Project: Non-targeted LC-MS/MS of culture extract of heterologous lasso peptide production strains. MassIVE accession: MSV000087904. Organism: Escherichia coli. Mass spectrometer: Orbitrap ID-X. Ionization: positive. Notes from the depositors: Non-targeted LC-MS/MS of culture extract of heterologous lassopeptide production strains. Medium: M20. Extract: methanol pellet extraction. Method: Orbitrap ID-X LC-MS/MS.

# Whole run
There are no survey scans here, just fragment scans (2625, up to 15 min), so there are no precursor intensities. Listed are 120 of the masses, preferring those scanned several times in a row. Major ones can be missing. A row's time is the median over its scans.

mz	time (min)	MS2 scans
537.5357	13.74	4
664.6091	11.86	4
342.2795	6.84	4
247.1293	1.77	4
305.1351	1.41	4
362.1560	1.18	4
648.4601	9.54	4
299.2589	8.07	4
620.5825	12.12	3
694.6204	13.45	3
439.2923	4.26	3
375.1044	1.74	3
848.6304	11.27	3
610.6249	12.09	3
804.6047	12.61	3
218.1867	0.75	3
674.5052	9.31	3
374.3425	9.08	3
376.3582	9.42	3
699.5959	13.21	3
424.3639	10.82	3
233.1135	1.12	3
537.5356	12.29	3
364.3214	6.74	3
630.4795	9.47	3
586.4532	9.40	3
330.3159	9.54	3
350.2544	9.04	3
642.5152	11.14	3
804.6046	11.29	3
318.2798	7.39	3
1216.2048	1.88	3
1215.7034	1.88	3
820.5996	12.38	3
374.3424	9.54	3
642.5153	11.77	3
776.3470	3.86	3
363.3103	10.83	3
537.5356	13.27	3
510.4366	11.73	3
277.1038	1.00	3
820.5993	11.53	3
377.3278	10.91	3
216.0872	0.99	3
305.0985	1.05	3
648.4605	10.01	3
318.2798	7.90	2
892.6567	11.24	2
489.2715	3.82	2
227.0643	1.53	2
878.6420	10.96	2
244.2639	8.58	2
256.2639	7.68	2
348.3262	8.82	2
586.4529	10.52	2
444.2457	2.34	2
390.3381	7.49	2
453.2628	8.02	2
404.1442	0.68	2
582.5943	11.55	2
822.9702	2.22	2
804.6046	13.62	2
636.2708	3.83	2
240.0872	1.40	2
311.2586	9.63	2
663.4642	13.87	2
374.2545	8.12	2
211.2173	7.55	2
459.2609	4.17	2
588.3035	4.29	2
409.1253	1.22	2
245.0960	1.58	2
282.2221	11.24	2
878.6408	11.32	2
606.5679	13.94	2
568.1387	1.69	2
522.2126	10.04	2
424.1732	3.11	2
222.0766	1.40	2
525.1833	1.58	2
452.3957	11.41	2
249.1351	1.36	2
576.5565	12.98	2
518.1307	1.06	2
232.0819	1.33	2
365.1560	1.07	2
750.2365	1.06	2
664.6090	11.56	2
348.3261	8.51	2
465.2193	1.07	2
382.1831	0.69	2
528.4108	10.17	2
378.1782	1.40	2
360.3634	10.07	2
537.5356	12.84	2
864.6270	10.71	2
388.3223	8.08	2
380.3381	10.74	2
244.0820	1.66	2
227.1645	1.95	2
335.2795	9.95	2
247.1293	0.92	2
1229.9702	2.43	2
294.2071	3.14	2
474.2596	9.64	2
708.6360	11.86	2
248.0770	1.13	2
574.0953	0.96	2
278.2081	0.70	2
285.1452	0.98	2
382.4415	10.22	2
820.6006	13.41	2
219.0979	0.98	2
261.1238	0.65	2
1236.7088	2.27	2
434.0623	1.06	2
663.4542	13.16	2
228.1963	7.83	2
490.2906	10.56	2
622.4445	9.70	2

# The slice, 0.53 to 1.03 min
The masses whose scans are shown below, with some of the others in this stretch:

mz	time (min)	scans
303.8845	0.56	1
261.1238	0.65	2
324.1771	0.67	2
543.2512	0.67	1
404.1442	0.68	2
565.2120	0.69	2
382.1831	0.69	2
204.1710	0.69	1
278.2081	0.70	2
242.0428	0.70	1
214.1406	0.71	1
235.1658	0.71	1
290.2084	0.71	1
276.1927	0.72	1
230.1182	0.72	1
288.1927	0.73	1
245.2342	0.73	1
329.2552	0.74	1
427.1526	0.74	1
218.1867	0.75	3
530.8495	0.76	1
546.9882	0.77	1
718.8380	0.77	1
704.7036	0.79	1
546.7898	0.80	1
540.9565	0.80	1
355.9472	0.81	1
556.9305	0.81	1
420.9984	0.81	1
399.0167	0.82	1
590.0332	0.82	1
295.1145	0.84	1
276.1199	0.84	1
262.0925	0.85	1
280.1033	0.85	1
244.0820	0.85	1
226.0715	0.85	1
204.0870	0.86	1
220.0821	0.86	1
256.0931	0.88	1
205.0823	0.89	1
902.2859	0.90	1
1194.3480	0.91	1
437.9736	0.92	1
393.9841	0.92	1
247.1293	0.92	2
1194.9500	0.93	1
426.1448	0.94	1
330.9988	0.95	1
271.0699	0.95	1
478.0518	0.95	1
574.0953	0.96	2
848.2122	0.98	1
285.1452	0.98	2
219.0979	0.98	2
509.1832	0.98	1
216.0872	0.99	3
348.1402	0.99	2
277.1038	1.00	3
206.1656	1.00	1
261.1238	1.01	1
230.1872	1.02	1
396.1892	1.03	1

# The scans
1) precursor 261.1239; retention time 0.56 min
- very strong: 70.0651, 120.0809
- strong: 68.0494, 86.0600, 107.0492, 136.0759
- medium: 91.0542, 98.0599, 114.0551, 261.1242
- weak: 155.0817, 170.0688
The ion is C14H17N2O3+. Estimated probability 1.00.
Peak assignments:
- m/z 261.1242 C14H17N2O3+ (precursor)
- m/z 155.0817 C7H11N2O2+ (C7H6O lost)
- m/z 136.0759 C8H10NO+ (C6H7NO2 lost)
- m/z 120.0809 C8H10N+ (C6H7NO3 lost)
- m/z 114.0551 C5H8NO2+ (C9H9NO lost)
- m/z 107.0492 C7H7O+ (C7H10N2O2 lost)
- m/z 98.0599 C5H8NO+ (C9H9NO2 lost)
- m/z 91.0542 C7H7+ (C7H10N2O3 lost)
- m/z 86.0600 C4H8NO+ (C10H9NO2 lost)
- m/z 70.0651 C4H8N+ (C10H9NO3 lost)
- m/z 68.0494 C4H6N+ (C10H11NO3 lost)

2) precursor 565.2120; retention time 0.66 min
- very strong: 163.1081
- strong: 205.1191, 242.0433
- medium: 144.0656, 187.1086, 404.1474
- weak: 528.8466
Likely formula C18H37N4O14P ([M+H]+, ion C18H38N4O14P+). Estimated probability 0.98. Class: Organooxygen compounds.
Peak assignments:
- m/z 404.1474 C17H27NO8P+
- m/z 242.0433 C11H6N4O3+•
- m/z 205.1191 C8H17N2O4+
- m/z 163.1081 C6H15N2O3+
- m/z 144.0656 C6H10NO3+
Ranked candidates for C18H37N4O14P [M+H]+:
- kanamycin A 3'-phosphate, NCC1OC(OC2C(N)CC(N)C(OC3OC(CO)C(O)C(N)C3O)C2O)C(O)C(OP(=O)(O)O)C1O: 0.21
- NCC1OC(OC2C(N)CC(N)C(OC3OC(COP(=O)(O)O)C(O)C(N)C3O)C2O)C(O)C(O)C1O: 0.16
- NCC1OC(OC2C(N)CC(N)C(OC3OC(CO)C(O)C(N)C3OP(=O)(O)O)C2O)C(O)C(O)C1O: 0.05
- not listed: 0.58

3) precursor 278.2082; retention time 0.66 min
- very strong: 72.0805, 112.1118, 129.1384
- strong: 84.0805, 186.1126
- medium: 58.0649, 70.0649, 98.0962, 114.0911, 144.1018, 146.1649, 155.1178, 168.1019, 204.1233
Likely formula C12H27N3O4 ([M+H]+, ion C12H28N3O4+). Estimated probability 0.93.
Peak assignments:
- m/z 204.1233 C9H18NO4+ (C3H10N2 lost)
- m/z 186.1126 C9H16NO3+
- m/z 168.1019 C9H14NO2+
- m/z 146.1649 C7H20N3+ (C5H8O4 lost)
- m/z 144.1018 C7H14NO2+ (C5H14N2O2 lost)
- m/z 129.1384 C7H17N2+ (C5H11NO4 lost)
- m/z 114.0911 C6H12NO+ (C6H16N2O3 lost)
- m/z 112.1118 C7H14N+ (C5H14N2O4 lost)
- m/z 98.0962 C6H12N+ (C6H16N2O4 lost)
- m/z 84.0805 C5H10N+ (C7H18N2O4 lost)
- m/z 72.0805 C4H10N+
- m/z 70.0649 C4H8N+
- m/z 58.0649 C3H8N+

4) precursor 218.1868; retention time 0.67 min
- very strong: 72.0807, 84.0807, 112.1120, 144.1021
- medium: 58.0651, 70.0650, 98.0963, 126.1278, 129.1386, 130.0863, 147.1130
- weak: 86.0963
Likely formula C10H23N3O2 ([M+H]+, ion C10H24N3O2+). Estimated probability 0.99.
Peak assignments:
- m/z 147.1130 C6H15N2O2+ (C4H9N lost)
- m/z 144.1021 C7H14NO2+ (C3H10N2 lost)
- m/z 130.0863 C6H12NO2+ (C4H12N2 lost)
- m/z 129.1386 C7H17N2+ (C3H7NO2 lost)
- m/z 126.1278 C8H16N+ (C2H8N2O2 lost)
- m/z 112.1120 C7H14N+ (C3H10N2O2 lost)
- m/z 98.0963 C6H12N+ (C4H12N2O2 lost)
- m/z 86.0963 C5H12N+ (C5H12N2O2 lost)
- m/z 84.0807 C5H10N+ (C5H14N2O2 lost)
- m/z 72.0807 C4H10N+ (C6H14N2O2 lost)
- m/z 70.0650 C4H8N+ (C6H16N2O2 lost)
- m/z 58.0651 C3H8N+ (C7H16N2O2 lost)
Ranked candidates for C10H23N3O2 [M+H]+:
- Spermic acid 1, NCCCNCCCCNCCC(=O)O: 0.08
- NCCCCNCCCNCCC(=O)O (in silico): 0.04
- N-[4-(3-aminopropylamino)butyl]-2-hydroxypropanamide, CC(O)C(=O)NCCCCNCCCN (in silico): 0.03
- not listed: 0.85

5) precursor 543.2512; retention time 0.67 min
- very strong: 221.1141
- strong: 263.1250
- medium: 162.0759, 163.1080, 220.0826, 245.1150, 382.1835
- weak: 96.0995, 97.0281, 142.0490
Likely formula C20H38N4O13 ([M+H]+, ion C20H39N4O13+).

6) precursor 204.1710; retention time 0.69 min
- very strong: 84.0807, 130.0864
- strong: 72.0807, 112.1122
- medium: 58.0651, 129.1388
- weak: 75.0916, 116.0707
Likely formula C9H21N3O2 ([M+H]+, ion C9H22N3O2+). Estimated probability 0.97.
Peak assignments:
- m/z 130.0864 C6H12NO2+ (C3H10N2 lost)
- m/z 129.1388 C7H17N2+ (C2H5NO2 lost)
- m/z 116.0707 C5H10NO2+ (C4H12N2 lost)
- m/z 112.1122 C7H14N+ (C2H8N2O2 lost)
- m/z 84.0807 C5H10N+ (C4H12N2O2 lost)
- m/z 75.0916 C3H11N2+ (C6H11NO2 lost)
- m/z 72.0807 C4H10N+ (C5H12N2O2 lost)
- m/z 58.0651 C3H8N+ (C6H14N2O2 lost)

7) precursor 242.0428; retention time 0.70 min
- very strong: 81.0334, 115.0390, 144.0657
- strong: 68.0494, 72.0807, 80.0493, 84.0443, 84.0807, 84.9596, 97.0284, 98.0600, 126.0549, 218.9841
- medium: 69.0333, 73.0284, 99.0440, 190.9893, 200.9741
The ion is C6H13NO7P+. Estimated probability 0.91.
Peak assignments:
- m/z 144.0657 C6H10NO3+ (H3PO4 lost)
- m/z 126.0549 C6H8NO2+
- m/z 115.0390 C5H7O3+ (CH6NO4P lost)
- m/z 99.0440 C5H7O2+ (CH6NO5P lost)
- m/z 98.0600 C5H8NO+ (CH5O6P lost)
- m/z 97.0284 C5H5O2+
- m/z 84.0807 C5H10N+ (CH3O7P lost)
- m/z 84.0443 C4H6NO+ (C2H7O6P lost)
- m/z 81.0334 C5H5O+
- m/z 80.0493 C5H6N+
- m/z 73.0284 C3H5O2+ (C3H8NO5P lost)
- m/z 72.0807 C4H10N+ (C2H3O7P lost)
- m/z 69.0333 C4H5O+ (C2H8NO6P lost)
- m/z 68.0494 C4H6N+ (C2H7O7P lost)

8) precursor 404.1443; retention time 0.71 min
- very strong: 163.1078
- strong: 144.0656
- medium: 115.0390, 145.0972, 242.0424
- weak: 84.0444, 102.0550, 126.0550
By mass alone: 163.1078 C6H15N2O3+, 145.0972 C6H13N2O2+, 144.0656 C6H10NO3+, 115.0390 C5H7O3+.

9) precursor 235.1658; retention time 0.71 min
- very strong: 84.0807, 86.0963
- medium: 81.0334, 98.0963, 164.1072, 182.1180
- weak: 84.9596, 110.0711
Likely formula C10H22N2O4 ([M+H]+, ion C10H23N2O4+). Estimated probability 0.95.
Peak assignments:
- m/z 182.1180 C10H16NO2+ (2 H2O + NH3 lost)
- m/z 164.1072 C10H14NO+
- m/z 98.0963 C6H12N+ (C4H11NO4 lost)
- m/z 86.0963 C5H12N+ (C5H11NO4 lost)
- m/z 84.0807 C5H10N+ (C5H13NO4 lost)
- m/z 81.0334 C5H5O+
Ranked candidates for C10H22N2O4 [M+H]+:
- 1-(5-aminopentylamino)-3,4,5-trihydroxypentan-2-one, NCCCCCNCC(=O)C(O)C(O)CO: 0.39
- NCCCCCNCC1OC(O)C(O)C1O (in silico): 0.03
- not listed: 0.58

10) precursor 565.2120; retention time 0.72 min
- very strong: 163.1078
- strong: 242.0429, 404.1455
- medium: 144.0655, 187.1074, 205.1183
Likely formula C18H37N4O14P ([M+H]+, ion C18H38N4O14P+). Estimated probability 0.98. Class: Organooxygen compounds.
Peak assignments:
- m/z 404.1455 C17H27NO8P+
- m/z 242.0429 C6H13NO7P+
- m/z 205.1183 C8H17N2O4+
- m/z 187.1074 C8H15N2O3+
- m/z 163.1078 C6H15N2O3+
- m/z 144.0655 C6H10NO3+
Ranked candidates for C18H37N4O14P [M+H]+:
- kanamycin A 3'-phosphate, NCC1OC(OC2C(N)CC(N)C(OC3OC(CO)C(O)C(N)C3O)C2O)C(O)C(OP(=O)(O)O)C1O: 0.21
- NCC1OC(OC2C(N)CC(N)C(OC3OC(COP(=O)(O)O)C(O)C(N)C3O)C2O)C(O)C(O)C1O: 0.16
- NCC1OC(OC2C(N)CC(N)C(OC3OC(CO)C(O)C(N)C3OP(=O)(O)O)C2O)C(O)C(O)C1O: 0.05
- not listed: 0.58

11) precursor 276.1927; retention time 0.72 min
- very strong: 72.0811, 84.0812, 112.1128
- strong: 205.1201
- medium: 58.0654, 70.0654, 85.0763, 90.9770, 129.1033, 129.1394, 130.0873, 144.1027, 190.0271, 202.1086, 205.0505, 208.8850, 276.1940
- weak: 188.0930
Best ion formula, uncertain: C12H26N3O4+. Another ion of the same compound would help confirm this. Estimated probability 0.85.
Peak assignments:
- m/z 276.1940 C12H26N3O4+ (precursor)
- m/z 144.1027 C7H14NO2+ (C5H12N2O2 lost)
- m/z 129.1394 C7H17N2+ (C5H9NO4 lost)
- m/z 112.1128 C7H14N+ (C5H12N2O4 lost)
- m/z 85.0763 C4H9N2+ (C8H17NO4 lost)
- m/z 84.0812 C5H10N+ (C7H16N2O4 lost)
- m/z 72.0811 C4H10N+
- m/z 70.0654 C4H8N+
- m/z 58.0654 C3H8N+

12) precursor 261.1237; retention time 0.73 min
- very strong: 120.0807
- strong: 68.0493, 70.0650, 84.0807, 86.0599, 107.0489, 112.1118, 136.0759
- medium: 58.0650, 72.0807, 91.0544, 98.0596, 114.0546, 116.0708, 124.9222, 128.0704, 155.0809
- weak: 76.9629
The ion is C14H17N2O3+. Estimated probability 1.00. Class: Carboxylic acids and derivatives.
Peak assignments:
- m/z 155.0809 C7H11N2O2+ (C7H6O lost)
- m/z 136.0759 C8H10NO+ (C6H7NO2 lost)
- m/z 128.0704 C6H10NO2+ (C8H7NO lost)
- m/z 120.0807 C8H10N+ (C6H7NO3 lost)
- m/z 116.0708 C5H10NO2+ (C9H7NO lost)
- m/z 114.0546 C5H8NO2+ (C9H9NO lost)
- m/z 107.0489 C7H7O+ (C7H10N2O2 lost)
- m/z 98.0596 C5H8NO+ (C9H9NO2 lost)
- m/z 91.0544 C7H7+ (C7H10N2O3 lost)
- m/z 86.0599 C4H8NO+ (C10H9NO2 lost)
- m/z 84.0807 C5H10N+ (C9H7NO3 lost)
- m/z 72.0807 C4H10N+ (C10H7NO3 lost)
- m/z 70.0650 C4H8N+ (C10H9NO3 lost)
- m/z 68.0493 C4H6N+ (C10H11NO3 lost)
- m/z 58.0650 C3H8N+

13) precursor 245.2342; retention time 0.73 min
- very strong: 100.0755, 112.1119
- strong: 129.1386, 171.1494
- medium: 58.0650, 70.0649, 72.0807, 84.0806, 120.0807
Level 2: N1-acetylspermine | C12H28N4O | [M+H]+ | CC(=O)NCCCNCCCCNCCCN.
Peak assignments:
- m/z 171.1494 C9H19N2O+ (piece *CCCCNCCCNC(C)=O)
- m/z 129.1386 C7H17N2+ (piece *CCCCNCCCN)
- m/z 112.1119 C7H14N+ (C5H15N3O lost)
- m/z 100.0755 C5H10NO+ (piece *CCCNC(C)=O)
- m/z 84.0806 C5H10N+ (C7H19N3O lost)
- m/z 72.0807 C4H10N+ (C8H19N3O lost)
- m/z 58.0650 C3H8N+ (C9H21N3O lost)

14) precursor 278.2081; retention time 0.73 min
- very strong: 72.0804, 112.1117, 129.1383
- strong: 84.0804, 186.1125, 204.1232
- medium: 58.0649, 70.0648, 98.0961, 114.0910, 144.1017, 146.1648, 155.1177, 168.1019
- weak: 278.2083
Likely formula C12H27N3O4 ([M+H]+, ion C12H28N3O4+). Estimated probability 0.93.
Peak assignments:
- m/z 278.2083 C12H28N3O4+ (precursor)
- m/z 204.1232 C9H18NO4+ (C3H10N2 lost)
- m/z 186.1125 C9H16NO3+
- m/z 168.1019 C9H14NO2+
- m/z 146.1648 C7H20N3+ (C5H8O4 lost)
- m/z 144.1017 C7H14NO2+ (C5H14N2O2 lost)
- m/z 129.1383 C7H17N2+ (C5H11NO4 lost)
- m/z 114.0910 C6H12NO+ (C6H16N2O3 lost)
- m/z 112.1117 C7H14N+ (C5H14N2O4 lost)
- m/z 98.0961 C6H12N+ (C6H16N2O4 lost)
- m/z 84.0804 C5H10N+ (C7H18N2O4 lost)
- m/z 72.0804 C4H10N+
- m/z 70.0648 C4H8N+
- m/z 58.0649 C3H8N+

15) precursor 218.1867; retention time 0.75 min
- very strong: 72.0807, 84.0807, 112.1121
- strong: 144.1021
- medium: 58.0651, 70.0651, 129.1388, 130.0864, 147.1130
Likely formula C10H23N3O2 ([M+H]+, ion C10H24N3O2+). Estimated probability 0.99.
Peak assignments:
- m/z 147.1130 C6H15N2O2+ (C4H9N lost)
- m/z 144.1021 C7H14NO2+ (C3H10N2 lost)
- m/z 130.0864 C6H12NO2+ (C4H12N2 lost)
- m/z 129.1388 C7H17N2+ (C3H7NO2 lost)
- m/z 112.1121 C7H14N+ (C3H10N2O2 lost)
- m/z 84.0807 C5H10N+ (C5H14N2O2 lost)
- m/z 72.0807 C4H10N+ (C6H14N2O2 lost)
- m/z 70.0651 C4H8N+ (C6H16N2O2 lost)
- m/z 58.0651 C3H8N+ (C7H16N2O2 lost)
Ranked candidates for C10H23N3O2 [M+H]+:
- Spermic acid 1, NCCCNCCCCNCCC(=O)O: 0.08
- NCCCCNCCCNCCC(=O)O (in silico): 0.04
- N-[4-(3-aminopropylamino)butyl]-2-hydroxypropanamide, CC(O)C(=O)NCCCCNCCCN (in silico): 0.03
- not listed: 0.85

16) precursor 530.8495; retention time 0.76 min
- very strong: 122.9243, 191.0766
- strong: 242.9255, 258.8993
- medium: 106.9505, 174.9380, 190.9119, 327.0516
Reads as inorganic or metal-containing ion. Estimated probability 0.80.

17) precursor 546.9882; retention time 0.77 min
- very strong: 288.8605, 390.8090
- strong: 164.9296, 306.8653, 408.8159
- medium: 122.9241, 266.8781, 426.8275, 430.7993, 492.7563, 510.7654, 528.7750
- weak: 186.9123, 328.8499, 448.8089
Reads as inorganic or metal-containing ion. Estimated probability 0.65.

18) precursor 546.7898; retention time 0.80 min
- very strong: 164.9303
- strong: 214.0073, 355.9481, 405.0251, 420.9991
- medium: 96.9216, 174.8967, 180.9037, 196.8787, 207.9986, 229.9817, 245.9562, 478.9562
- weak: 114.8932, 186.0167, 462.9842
Reads as inorganic or metal-containing ion. Estimated probability 0.65.

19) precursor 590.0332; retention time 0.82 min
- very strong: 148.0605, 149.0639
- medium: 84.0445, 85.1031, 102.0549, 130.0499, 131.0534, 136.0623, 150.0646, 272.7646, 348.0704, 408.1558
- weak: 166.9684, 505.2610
By mass alone: 148.0605 C5H10NO4+, 130.0499 C5H8NO3+, 102.0549 C4H8NO2+, 84.0445 C4H6NO+.

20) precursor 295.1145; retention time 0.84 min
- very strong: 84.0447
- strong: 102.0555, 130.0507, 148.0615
The ion is C10H19N2O8+. Estimated probability 1.00. Class: Carboxylic acids and derivatives.
Peak assignments:
- m/z 130.0507 C5H8NO3+ (C5H11NO5 lost)
- m/z 102.0555 C4H8NO2+ (C6H11NO6 lost)
- m/z 84.0447 C4H6NO+

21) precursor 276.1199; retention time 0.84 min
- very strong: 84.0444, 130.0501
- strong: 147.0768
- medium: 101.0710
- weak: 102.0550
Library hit: gamma-Glutamylglutamine; C10H17N3O6; [M+H]+; NC(=O)CCC(NC(=O)CCC(N)C(=O)O)C(=O)O. Could also be Glu-Gln (NC(=O)CCC(NC(=O)C(N)CCC(=O)O)C(=O)O). (Organic acids and derivatives > Carboxylic acids and derivatives).
Peak assignments:
- m/z 147.0768 C5H11N2O3+ (C5H7NO3 lost)
- m/z 130.0501 C5H8NO3+ (C5H10N2O3 lost)
- m/z 101.0710 C4H9N2O+ (C6H9NO5 lost)
- m/z 84.0444 C4H6NO+ (C6H12N2O5 lost)

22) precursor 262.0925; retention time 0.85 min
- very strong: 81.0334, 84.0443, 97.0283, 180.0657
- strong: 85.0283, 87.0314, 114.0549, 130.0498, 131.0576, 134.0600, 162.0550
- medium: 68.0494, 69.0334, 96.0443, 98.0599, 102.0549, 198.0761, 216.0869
The ion is C10H16NO7+. Estimated probability 0.99.
Peak assignments:
- m/z 216.0869 C9H14NO5+ (CH2O2 lost)
- m/z 198.0761 C9H12NO4+ (CH2O2 + H2O lost)
- m/z 180.0657 C9H10NO3+
- m/z 162.0550 C9H8NO2+
- m/z 134.0600 C8H8NO+
- m/z 130.0498 C5H8NO3+ (C5H8O4 lost)
- m/z 114.0549 C5H8NO2+ (C5H8O5 lost)
- m/z 102.0549 C4H8NO2+ (C6H8O5 lost)
- m/z 98.0599 C5H8NO+ (C5H8O6 lost)
- m/z 97.0283 C5H5O2+ (C5H11NO5 lost)
- m/z 96.0443 C5H6NO+ (C5H10O6 lost)
- m/z 85.0283 C4H5O2+ (C6H11NO5 lost)
- m/z 84.0443 C4H6NO+ (C6H10O6 lost)
- m/z 81.0334 C5H5O+ (C5H11NO6 lost)
- m/z 69.0334 C4H5O+ (C6H11NO6 lost)
- m/z 68.0494 C4H6N+ (C6H10O7 lost)
Ranked candidates for C10H15NO7 [M+H]+:
- O=C(O)C1CCC(=O)N1CC1(O)OCC(O)C1O (in silico): 0.07
- O=C(O)CCC(C(=O)O)N1CC(O)CC1C(=O)O: 0.07
- O=C(O)C1CCC(=O)N1CC1OC(O)C(O)C1O (in silico): 0.03
- not listed: 0.83

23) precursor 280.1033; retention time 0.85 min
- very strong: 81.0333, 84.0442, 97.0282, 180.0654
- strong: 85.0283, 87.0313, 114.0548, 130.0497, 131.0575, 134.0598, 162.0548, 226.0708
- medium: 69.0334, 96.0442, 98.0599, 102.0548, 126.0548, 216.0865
Likely formula C10H17NO8 ([M+H]+, ion C10H18NO8+). Estimated probability 0.96. Class: Carboxylic acids and derivatives.
Peak assignments:
- m/z 226.0708 C10H12NO5+ (3 H2O lost)
- m/z 216.0865 C9H14NO5+ (CH2O2 + H2O lost)
- m/z 180.0654 C9H10NO3+
- m/z 162.0548 C9H8NO2+
- m/z 134.0598 C8H8NO+
- m/z 130.0497 C5H8NO3+ (C5H10O5 lost)
- m/z 126.0548 C6H8NO2+ (C4H10O6 lost)
- m/z 114.0548 C5H8NO2+ (C5H10O6 lost)
- m/z 102.0548 C4H8NO2+ (C6H10O6 lost)
- m/z 98.0599 C5H8NO+ (C5H10O7 lost)
- m/z 97.0282 C5H5O2+ (C5H13NO6 lost)
- m/z 96.0442 C5H6NO+ (C5H12O7 lost)
- m/z 85.0283 C4H5O2+ (C6H13NO6 lost)
- m/z 84.0442 C4H6NO+ (C6H12O7 lost)
- m/z 81.0333 C5H5O+ (C5H13NO7 lost)
- m/z 69.0334 C4H5O+
Ranked candidates for C10H17NO8 [M+H]+:
- O=C(O)CCC(NCC1(O)OCC(O)C1O)C(=O)O (in silico): 0.07
- O=C(O)CCC(NCC(=O)C(O)C(O)CO)C(=O)O (in silico): 0.04
- NC(CCC(=O)O)C(=O)OCC1OC(O)C(O)C1O: 0.04
- not listed: 0.85

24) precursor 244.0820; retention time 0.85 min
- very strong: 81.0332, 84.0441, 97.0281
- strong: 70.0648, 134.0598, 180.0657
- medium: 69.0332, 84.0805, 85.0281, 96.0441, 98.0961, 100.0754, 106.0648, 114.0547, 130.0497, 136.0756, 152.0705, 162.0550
Comes out with scan 23, and together they fit one molecule, C10H17NO8, as [M+H]+ there and [M+H-2H2O]+ here. The ion is then C10H14NO6+.
Peak assignments:
- m/z 180.0657 C9H10NO3+ (CH2O2 + H2O lost)
- m/z 162.0550 C9H8NO2+
- m/z 152.0705 C8H10NO2+ (C2H4O4 lost)
- m/z 136.0756 C8H10NO+ (C2H4O5 lost)
- m/z 134.0598 C8H8NO+ (C2H6O5 lost)
- m/z 130.0497 C5H8NO3+ (C5H6O3 lost)
- m/z 114.0547 C5H8NO2+ (C5H6O4 lost)
- m/z 106.0648 C7H8N+ (C3H6O6 lost)
- m/z 100.0754 C5H10NO+ (C5H4O5 lost)
- m/z 98.0961 C6H12N+ (C4H2O6 lost)
- m/z 97.0281 C5H5O2+ (C5H9NO4 lost)
- m/z 96.0441 C5H6NO+ (C5H8O5 lost)
- m/z 85.0281 C4H5O2+ (C6H9NO4 lost)
- m/z 84.0805 C5H10N+ (C5H4O6 lost)
- m/z 84.0441 C4H6NO+ (C6H8O5 lost)
- m/z 81.0332 C5H5O+ (C5H9NO5 lost)
- m/z 70.0648 C4H8N+ (C6H6O6 lost)
- m/z 69.0332 C4H5O+ (C6H9NO5 lost)

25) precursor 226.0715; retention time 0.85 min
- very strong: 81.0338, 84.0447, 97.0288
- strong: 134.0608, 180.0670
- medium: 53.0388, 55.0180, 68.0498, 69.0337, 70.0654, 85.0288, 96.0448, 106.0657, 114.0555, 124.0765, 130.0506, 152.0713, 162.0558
The ion is C10H12NO5+. Estimated probability 1.00. Class: Carboxylic acids and derivatives.
Peak assignments:
- m/z 162.0558 C9H8NO2+ (CH2O2 + H2O lost)
- m/z 152.0713 C8H10NO2+ (C2H2O3 lost)
- m/z 134.0608 C8H8NO+ (C2H4O4 lost)
- m/z 130.0506 C5H8NO3+ (C5H4O2 lost)
- m/z 124.0765 C7H10NO+ (C3H2O4 lost)
- m/z 114.0555 C5H8NO2+ (C5H4O3 lost)
- m/z 106.0657 C7H8N+ (C3H4O5 lost)
- m/z 97.0288 C5H5O2+ (C5H7NO3 lost)
- m/z 96.0448 C5H6NO+ (C5H6O4 lost)
- m/z 85.0288 C4H5O2+ (C6H7NO3 lost)
- m/z 84.0447 C4H6NO+ (C6H6O4 lost)
- m/z 81.0338 C5H5O+ (C5H7NO4 lost)
- m/z 70.0654 C4H8N+ (C6H4O5 lost)
- m/z 69.0337 C4H5O+ (C6H7NO4 lost)
- m/z 68.0498 C4H6N+ (C6H6O5 lost)
- m/z 55.0180 C3H3O+ (C7H9NO4 lost)
- m/z 53.0388 C4H5+ (C6H7NO5 lost)

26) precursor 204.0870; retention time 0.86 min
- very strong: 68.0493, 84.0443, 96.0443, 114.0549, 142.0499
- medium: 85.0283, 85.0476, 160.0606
The ion is C8H14NO5+. Estimated probability 1.00.
Peak assignments:
- m/z 160.0606 C6H10NO4+ (C2H4O lost)
- m/z 142.0499 C6H8NO3+ (C2H6O2 lost)
- m/z 114.0549 C5H8NO2+ (C3H6O3 lost)
- m/z 96.0443 C5H6NO+ (C3H8O4 lost)
- m/z 85.0283 C4H5O2+ (C4H9NO3 lost)
- m/z 84.0443 C4H6NO+ (C4H8O4 lost)
- m/z 68.0493 C4H6N+ (C4H8O5 lost)

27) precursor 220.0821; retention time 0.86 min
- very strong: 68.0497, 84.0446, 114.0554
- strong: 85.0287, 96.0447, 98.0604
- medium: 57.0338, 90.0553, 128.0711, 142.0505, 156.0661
Likely formula C8H13NO6 ([M+H]+, ion C8H14NO6+). Estimated probability 1.00. Class: Carboxylic acids and derivatives.
Peak assignments:
- m/z 156.0661 C7H10NO3+ (CH2O2 + H2O lost)
- m/z 142.0505 C6H8NO3+ (C2H6O3 lost)
- m/z 128.0711 C6H10NO2+ (C2H4O4 lost)
- m/z 114.0554 C5H8NO2+ (C3H6O4 lost)
- m/z 98.0604 C5H8NO+ (C3H6O5 lost)
- m/z 96.0447 C5H6NO+ (C3H8O5 lost)
- m/z 90.0553 C3H8NO2+ (C5H6O4 lost)
- m/z 85.0287 C4H5O2+ (C4H9NO4 lost)
- m/z 84.0446 C4H6NO+ (C4H8O5 lost)
- m/z 68.0497 C4H6N+ (C4H8O6 lost)
- m/z 57.0338 C3H5O+ (C5H9NO5 lost)
Ranked candidates for C8H13NO6 [M+H]+:
- 2-[(2-methoxyacetyl)amino]pentanedioic acid, COCC(=O)NC(CCC(=O)O)C(=O)O: 0.37
- not listed: 0.63

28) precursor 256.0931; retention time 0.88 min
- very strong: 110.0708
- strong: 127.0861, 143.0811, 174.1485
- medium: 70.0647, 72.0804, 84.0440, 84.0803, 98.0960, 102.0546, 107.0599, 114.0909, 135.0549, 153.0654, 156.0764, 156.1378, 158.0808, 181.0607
Likely formula C10H13N3O5 ([M+H]+, ion C10H14N3O5+). Estimated probability 0.99.
Peak assignments:
- m/z 181.0607 C8H9N2O3+ (C2H5NO2 lost)
- m/z 158.0808 C7H12NO3+ (C3H2N2O2 lost)
- m/z 156.0764 C6H10N3O2+ (C4H4O3 lost)
- m/z 153.0654 C7H9N2O2+ (C3H5NO3 lost)
- m/z 143.0811 C6H11N2O2+ (C4H3NO3 lost)
- m/z 135.0549 C7H7N2O+ (C3H7NO4 lost)
- m/z 127.0861 C6H11N2O+ (C4H3NO4 lost)
- m/z 114.0909 C6H12NO+ (C4H2N2O4 lost)
- m/z 110.0708 C5H8N3+ (C5H6O5 lost)
- m/z 107.0599 C6H7N2+ (C4H7NO5 lost)
- m/z 102.0546 C4H8NO2+ (C6H6N2O3 lost)
- m/z 98.0960 C6H12N+ (C4H2N2O5 lost)
- m/z 84.0803 C5H10N+ (C5H4N2O5 lost)
- m/z 84.0440 C4H6NO+ (C6H8N2O4 lost)
- m/z 72.0804 C4H10N+ (C6H4N2O5 lost)
- m/z 70.0647 C4H8N+ (C6H6N2O5 lost)

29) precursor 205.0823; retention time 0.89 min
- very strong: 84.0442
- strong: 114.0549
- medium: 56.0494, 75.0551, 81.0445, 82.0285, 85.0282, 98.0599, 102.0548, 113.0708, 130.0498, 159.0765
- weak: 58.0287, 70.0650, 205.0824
Likely formula C7H12N2O5 ([M+H]+, ion C7H13N2O5+). Estimated probability 0.99. Class: Carboxylic acids and derivatives.
Peak assignments:
- m/z 205.0824 C7H13N2O5+ (precursor)
- m/z 159.0765 C6H11N2O3+ (CH2O2 lost)
- m/z 130.0498 C5H8NO3+ (C2H5NO2 lost)
- m/z 114.0549 C5H8NO2+ (C2H5NO3 lost)
- m/z 113.0708 C5H9N2O+ (C2H4O4 lost)
- m/z 102.0548 C4H8NO2+ (C3H5NO3 lost)
- m/z 98.0599 C5H8NO+ (C2H5NO4 lost)
- m/z 85.0282 C4H5O2+ (C3H8N2O3 lost)
- m/z 84.0442 C4H6NO+ (C3H7NO4 lost)
- m/z 82.0285 C4H4NO+ (C3H9NO4 lost)
- m/z 81.0445 C4H5N2+ (C3H8O5 lost)
- m/z 75.0551 C2H7N2O+ (C5H6O4 lost)
- m/z 70.0650 C4H8N+ (C3H5NO5 lost)
- m/z 58.0287 C2H4NO+ (C5H9NO4 lost)
- m/z 56.0494 C3H6N+ (C4H7NO5 lost)

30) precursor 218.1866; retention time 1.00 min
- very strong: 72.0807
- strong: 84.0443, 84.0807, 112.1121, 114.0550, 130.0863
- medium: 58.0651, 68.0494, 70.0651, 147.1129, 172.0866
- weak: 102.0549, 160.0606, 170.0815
Likely formula C10H23N3O2 ([M+H]+, ion C10H24N3O2+). Estimated probability 0.99.
Peak assignments:
- m/z 147.1129 C6H15N2O2+ (C4H9N lost)
- m/z 130.0863 C6H12NO2+ (C4H12N2 lost)
- m/z 114.0550 C5H8NO2+
- m/z 112.1121 C7H14N+ (C3H10N2O2 lost)
- m/z 102.0549 C4H8NO2+ (C6H16N2 lost)
- m/z 84.0807 C5H10N+ (C5H14N2O2 lost)
- m/z 84.0443 C4H6NO+
- m/z 72.0807 C4H10N+ (C6H14N2O2 lost)
- m/z 70.0651 C4H8N+ (C6H16N2O2 lost)
- m/z 68.0494 C4H6N+
- m/z 58.0651 C3H8N+ (C7H16N2O2 lost)

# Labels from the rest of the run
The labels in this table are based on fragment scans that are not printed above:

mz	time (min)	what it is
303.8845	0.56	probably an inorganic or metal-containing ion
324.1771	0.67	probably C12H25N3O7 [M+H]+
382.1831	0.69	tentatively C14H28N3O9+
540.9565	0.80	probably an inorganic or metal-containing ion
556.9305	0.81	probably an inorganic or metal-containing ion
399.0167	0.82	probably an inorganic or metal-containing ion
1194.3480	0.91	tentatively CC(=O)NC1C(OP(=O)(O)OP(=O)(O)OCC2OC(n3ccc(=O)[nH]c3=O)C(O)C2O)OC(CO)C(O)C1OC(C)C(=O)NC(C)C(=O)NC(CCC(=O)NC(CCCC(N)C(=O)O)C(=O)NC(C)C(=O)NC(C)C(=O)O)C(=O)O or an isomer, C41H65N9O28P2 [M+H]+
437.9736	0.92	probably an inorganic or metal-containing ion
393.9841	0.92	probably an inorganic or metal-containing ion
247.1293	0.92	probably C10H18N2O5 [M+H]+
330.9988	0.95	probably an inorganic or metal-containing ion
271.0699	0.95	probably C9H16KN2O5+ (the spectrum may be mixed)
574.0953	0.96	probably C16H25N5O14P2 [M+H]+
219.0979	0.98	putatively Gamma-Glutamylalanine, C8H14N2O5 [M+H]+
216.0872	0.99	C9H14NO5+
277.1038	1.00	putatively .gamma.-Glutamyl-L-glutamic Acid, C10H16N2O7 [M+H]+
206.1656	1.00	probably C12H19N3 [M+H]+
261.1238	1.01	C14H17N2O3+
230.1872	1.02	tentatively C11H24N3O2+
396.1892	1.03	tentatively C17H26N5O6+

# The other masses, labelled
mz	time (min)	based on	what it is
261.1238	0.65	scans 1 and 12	C14H17N2O3+
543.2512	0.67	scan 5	probably C20H38N4O13 [M+H]+
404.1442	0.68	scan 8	unassigned
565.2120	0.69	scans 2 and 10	probably C18H37N4O14P [M+H]+
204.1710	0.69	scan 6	probably C9H21N3O2 [M+H]+
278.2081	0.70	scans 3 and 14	probably C12H27N3O4 [M+H]+
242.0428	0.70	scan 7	C6H13NO7P+
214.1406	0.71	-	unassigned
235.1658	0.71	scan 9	probably C10H22N2O4 [M+H]+
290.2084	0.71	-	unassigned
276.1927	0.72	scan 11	tentatively C12H26N3O4+
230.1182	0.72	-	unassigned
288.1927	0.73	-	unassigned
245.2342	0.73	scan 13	putatively N1-acetylspermine, C12H28N4O [M+H]+
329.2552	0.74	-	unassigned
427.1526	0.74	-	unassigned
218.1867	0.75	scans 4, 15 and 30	probably C10H23N3O2 [M+H]+
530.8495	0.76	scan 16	probably an inorganic or metal-containing ion
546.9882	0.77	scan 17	probably an inorganic or metal-containing ion
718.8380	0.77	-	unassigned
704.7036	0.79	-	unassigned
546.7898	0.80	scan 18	probably an inorganic or metal-containing ion
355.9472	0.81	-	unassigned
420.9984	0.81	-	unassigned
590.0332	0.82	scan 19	unassigned
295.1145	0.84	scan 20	C10H19N2O8+
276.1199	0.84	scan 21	putatively gamma-Glutamylglutamine or an isomer, C10H17N3O6 [M+H]+
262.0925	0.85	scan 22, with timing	probably [M+H-H2O]+ of the molecule that gives 280.1033 (C10H17NO8)
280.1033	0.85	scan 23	probably C10H17NO8 [M+H]+
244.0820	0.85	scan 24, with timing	probably [M+H-2H2O]+ of the molecule that gives 280.1033 (C10H17NO8)
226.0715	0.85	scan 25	C10H12NO5+
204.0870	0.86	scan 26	C8H14NO5+
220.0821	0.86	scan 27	probably C8H13NO6 [M+H]+
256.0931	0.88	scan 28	probably C10H13N3O5 [M+H]+
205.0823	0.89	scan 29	probably C7H12N2O5 [M+H]+
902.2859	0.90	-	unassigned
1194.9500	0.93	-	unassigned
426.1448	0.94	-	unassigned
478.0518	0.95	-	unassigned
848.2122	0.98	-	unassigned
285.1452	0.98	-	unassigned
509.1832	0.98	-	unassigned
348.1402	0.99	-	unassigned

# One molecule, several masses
- At 0.85 min, 3 masses probably come from one molecule, C10H17NO8: 280.1033 [M+H]+, 262.0925 [M+H-H2O]+ and 244.0820 [M+H-2H2O]+.